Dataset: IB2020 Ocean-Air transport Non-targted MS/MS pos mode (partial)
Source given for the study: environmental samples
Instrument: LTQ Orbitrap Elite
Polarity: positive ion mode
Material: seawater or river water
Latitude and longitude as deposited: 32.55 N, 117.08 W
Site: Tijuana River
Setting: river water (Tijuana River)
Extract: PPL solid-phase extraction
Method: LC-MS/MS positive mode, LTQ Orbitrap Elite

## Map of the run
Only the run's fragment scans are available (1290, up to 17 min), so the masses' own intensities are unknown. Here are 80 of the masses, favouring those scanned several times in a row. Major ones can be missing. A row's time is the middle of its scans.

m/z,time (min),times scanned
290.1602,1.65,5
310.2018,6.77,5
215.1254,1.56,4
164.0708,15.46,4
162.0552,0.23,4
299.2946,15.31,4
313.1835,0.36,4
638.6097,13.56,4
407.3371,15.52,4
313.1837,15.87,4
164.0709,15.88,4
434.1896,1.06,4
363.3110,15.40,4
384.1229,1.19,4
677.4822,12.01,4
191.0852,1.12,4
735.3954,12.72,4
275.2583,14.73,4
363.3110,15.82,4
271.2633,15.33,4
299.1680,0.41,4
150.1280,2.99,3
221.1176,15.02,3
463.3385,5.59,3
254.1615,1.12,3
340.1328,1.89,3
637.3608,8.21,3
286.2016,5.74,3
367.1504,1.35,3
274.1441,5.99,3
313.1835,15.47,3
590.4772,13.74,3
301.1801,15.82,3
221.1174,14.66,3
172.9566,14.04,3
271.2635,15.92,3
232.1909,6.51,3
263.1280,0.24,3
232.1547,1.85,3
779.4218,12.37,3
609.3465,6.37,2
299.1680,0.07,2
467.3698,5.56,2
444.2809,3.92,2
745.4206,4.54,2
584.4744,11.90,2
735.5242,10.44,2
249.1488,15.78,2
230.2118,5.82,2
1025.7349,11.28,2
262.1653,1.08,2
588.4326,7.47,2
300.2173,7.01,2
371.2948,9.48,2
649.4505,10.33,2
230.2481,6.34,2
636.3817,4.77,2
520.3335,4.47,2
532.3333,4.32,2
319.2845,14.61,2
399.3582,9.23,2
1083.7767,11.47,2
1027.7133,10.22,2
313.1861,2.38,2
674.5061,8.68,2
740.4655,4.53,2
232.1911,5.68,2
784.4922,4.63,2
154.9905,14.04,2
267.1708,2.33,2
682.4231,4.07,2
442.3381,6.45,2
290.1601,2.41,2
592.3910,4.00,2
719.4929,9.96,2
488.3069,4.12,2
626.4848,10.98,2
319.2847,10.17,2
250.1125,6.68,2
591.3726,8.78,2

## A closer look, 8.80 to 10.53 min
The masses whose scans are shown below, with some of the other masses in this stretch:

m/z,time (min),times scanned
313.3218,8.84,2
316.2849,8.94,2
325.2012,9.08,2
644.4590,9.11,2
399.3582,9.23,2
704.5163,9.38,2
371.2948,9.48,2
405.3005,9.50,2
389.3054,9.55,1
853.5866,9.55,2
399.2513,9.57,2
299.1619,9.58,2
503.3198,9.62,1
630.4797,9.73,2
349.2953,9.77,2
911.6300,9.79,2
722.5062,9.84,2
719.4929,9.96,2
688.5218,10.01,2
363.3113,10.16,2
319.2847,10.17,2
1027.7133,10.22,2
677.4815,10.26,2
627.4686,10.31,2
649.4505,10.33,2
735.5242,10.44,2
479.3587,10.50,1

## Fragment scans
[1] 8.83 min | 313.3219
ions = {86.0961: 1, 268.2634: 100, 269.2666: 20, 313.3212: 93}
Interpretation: Likely N-[3-(dimethylamino)propyl]tetradecanamide, CCCCCCCCCCCCCC(=O)NCCCN(C)C or a close isomer (C19H40N2O, [M+H]+). (p = 0.81). Class: Fatty Acyls.
Peak assignments: m/z 313.3212 C19H41N2O+ precursor; m/z 268.2634 C17H34NO+

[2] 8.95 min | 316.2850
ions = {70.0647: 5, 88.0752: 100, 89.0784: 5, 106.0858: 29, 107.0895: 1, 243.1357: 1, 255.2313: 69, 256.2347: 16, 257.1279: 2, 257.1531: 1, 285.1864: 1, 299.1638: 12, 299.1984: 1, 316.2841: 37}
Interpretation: Likely formula C18H37NO3 ([M+H]+, ion C18H38NO3+). (p = 0.96). Class: Fatty Acyls.
Peak assignments: m/z 316.2841 C18H38NO3+ precursor; m/z 255.2313 C16H31O2+; m/z 106.0858 C4H12NO2+; m/z 88.0752 C4H10NO+; m/z 70.0647 C4H8N+

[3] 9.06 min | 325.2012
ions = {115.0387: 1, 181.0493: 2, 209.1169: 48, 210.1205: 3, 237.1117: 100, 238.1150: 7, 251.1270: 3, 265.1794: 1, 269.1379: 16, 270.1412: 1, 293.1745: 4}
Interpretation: Likely formula C18H28O5 ([M+H]+, ion C18H29O5+). (p = 0.82).
Peak assignments: m/z 293.1745 C17H25O4+; m/z 269.1379 C14H21O5+; m/z 237.1117 C13H17O4+; m/z 209.1169 C12H17O3+

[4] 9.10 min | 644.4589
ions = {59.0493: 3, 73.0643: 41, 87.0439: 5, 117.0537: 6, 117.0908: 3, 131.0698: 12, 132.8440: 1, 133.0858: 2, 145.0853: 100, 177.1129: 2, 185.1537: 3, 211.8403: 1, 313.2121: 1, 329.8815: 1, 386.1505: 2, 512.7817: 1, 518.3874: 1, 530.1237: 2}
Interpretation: Likely formula C31H62O12 ([M+NH4]+, ion C31H66NO12+). (p = 0.72).
Peak assignments: m/z 145.0853 C7H13O3+; m/z 131.0698 C6H11O3+; m/z 117.0537 C5H9O3+; m/z 87.0439 C4H7O2+; m/z 73.0643 C4H9O+

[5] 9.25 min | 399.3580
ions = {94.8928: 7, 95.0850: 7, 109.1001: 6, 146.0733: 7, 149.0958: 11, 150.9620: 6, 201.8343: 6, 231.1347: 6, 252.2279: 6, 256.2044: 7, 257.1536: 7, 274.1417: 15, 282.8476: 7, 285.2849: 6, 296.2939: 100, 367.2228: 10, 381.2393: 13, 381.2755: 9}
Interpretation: Tentatively pendecamaine, CCCCCCCCCCCCCCCC(=O)NCCC[N+](C)(C)CC(=O)[O-] or a related isomer (C23H46N2O3, [M+H]+). (p = 0.59). Class: Carboxylic acids and derivatives.
Peak assignments: m/z 296.2939 C19H38NO+; m/z 149.0958 C10H13O+; m/z 109.1001 C8H13+; m/z 95.0850 C7H11+

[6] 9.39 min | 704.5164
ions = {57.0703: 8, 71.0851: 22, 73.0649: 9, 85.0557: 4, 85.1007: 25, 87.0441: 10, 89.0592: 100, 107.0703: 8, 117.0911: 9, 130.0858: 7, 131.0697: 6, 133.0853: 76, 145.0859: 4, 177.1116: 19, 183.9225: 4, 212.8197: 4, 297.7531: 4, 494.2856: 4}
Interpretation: Tentatively CCCCCCCCCCOCCOCCOCCOCCOCCOCCOCCOCCOCCOCCOCCOCCO or a related isomer (C34H70O13, [M+NH4]+). (p = 0.56). Class: Organooxygen compounds.
Peak assignments: m/z 177.1116 C8H17O4+; m/z 145.0859 C7H13O3+; m/z 133.0853 C6H13O3+; m/z 131.0697 C6H11O3+; m/z 117.0911 C6H13O2+; m/z 107.0703 C4H11O3+; m/z 89.0592 C4H9O2+; m/z 87.0441 C4H7O2+; m/z 85.1007 C6H13+; m/z 73.0649 C4H9O+; m/z 71.0851 C5H11+; m/z 57.0703 C4H9+

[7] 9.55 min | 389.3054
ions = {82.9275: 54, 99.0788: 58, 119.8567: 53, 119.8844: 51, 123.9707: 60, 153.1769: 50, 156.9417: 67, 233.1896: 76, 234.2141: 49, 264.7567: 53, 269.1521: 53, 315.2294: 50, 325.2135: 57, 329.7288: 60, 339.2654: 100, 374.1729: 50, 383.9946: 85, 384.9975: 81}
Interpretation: Ion formula probably C25H41O3+.

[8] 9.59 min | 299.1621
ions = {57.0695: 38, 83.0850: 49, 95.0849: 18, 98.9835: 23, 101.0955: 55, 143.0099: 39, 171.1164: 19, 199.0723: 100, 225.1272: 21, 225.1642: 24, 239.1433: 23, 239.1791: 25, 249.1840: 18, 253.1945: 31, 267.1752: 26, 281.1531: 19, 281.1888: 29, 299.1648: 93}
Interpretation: Likely Bis(2-butoxyethyl) hydrogen phosphate, CCCCOCCOP(=O)(O)OCCOCCCC or a close isomer (C12H27O6P, [M+H]+). (p = 0.78). Class: Organic phosphoric acids and derivatives.
Peak assignments: m/z 199.0723 C6H16O5P+; m/z 143.0099 C2H8O5P+; m/z 101.0955 C6H13O+; m/z 98.9835 H4O4P+; m/z 95.0849 C7H11+; m/z 83.0850 C6H11+; m/z 57.0695 C4H9+
Possible structures for C12H27O6P [M+H]+ (probability): Bis(2-butoxyethyl) hydrogen phosphate, CCCCOCCOP(=O)(O)OCCOCCCC 29%; something else 71%

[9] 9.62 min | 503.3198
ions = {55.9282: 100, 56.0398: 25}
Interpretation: The ion is C24H48NaO9+. Another ion of the same compound would help confirm this.

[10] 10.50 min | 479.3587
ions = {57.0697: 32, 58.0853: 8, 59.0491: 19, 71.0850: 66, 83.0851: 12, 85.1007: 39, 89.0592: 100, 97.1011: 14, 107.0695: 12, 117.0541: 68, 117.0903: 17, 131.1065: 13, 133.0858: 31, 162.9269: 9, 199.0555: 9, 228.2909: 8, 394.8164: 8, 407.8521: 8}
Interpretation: Ion formula probably C25H51O8+. Another ion of the same compound would help confirm this. (p = 0.73).
Peak assignments: m/z 133.0858 C6H13O3+; m/z 131.1065 C7H15O2+; m/z 117.0903 C6H13O2+; m/z 117.0541 C5H9O3+; m/z 107.0695 C4H11O3+; m/z 97.1011 C7H13+; m/z 89.0592 C4H9O2+; m/z 85.1007 C6H13+; m/z 83.0851 C6H11+; m/z 71.0850 C5H11+; m/z 59.0491 C3H7O+; m/z 57.0697 C4H9+

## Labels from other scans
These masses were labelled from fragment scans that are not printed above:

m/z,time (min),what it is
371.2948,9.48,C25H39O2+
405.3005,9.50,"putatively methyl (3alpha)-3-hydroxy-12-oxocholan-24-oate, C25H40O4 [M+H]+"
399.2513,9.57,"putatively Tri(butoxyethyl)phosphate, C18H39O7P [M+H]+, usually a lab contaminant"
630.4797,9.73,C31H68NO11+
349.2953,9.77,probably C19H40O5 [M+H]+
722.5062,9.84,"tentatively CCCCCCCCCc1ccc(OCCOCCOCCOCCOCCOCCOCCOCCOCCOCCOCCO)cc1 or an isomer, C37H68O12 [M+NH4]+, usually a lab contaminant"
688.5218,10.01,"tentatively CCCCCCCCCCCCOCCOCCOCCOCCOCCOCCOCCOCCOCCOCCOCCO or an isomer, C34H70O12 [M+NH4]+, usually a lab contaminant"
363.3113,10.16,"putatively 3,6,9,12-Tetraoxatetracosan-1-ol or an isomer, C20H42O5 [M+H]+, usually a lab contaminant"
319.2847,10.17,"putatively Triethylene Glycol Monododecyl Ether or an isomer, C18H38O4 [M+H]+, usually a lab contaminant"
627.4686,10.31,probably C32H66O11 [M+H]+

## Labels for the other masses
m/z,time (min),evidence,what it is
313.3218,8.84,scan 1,"likely N-[3-(dimethylamino)propyl]tetradecanamide or an isomer, C19H40N2O [M+H]+, usually a lab contaminant"
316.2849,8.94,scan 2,probably C18H37NO3 [M+H]+
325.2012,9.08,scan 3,probably C18H28O5 [M+H]+
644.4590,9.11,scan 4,probably C31H62O12 [M+NH4]+
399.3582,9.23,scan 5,"tentatively pendecamaine or an isomer, C23H46N2O3 [M+H]+, usually a lab contaminant"
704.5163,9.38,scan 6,"tentatively CCCCCCCCCCOCCOCCOCCOCCOCCOCCOCCOCCOCCOCCOCCOCCO or an isomer, C34H70O13 [M+NH4]+, usually a lab contaminant"
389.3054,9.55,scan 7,tentatively C25H41O3+
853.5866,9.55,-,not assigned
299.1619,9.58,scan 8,"likely Bis(2-butoxyethyl) hydrogen phosphate or an isomer, C12H27O6P [M+H]+, usually a lab contaminant"
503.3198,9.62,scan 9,probably C24H48NaO9+
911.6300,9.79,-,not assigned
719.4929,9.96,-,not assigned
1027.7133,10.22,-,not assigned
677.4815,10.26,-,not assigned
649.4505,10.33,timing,probably [M+Na]+ of the molecule that gives 627.4686 (C32H66O11)
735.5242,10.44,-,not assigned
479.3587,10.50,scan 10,tentatively C25H51O8+

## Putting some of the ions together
- At 10.31 min, 2 masses probably come from one molecule, C32H66O11: 627.4686 [M+H]+ and 649.4505 [M+Na]+.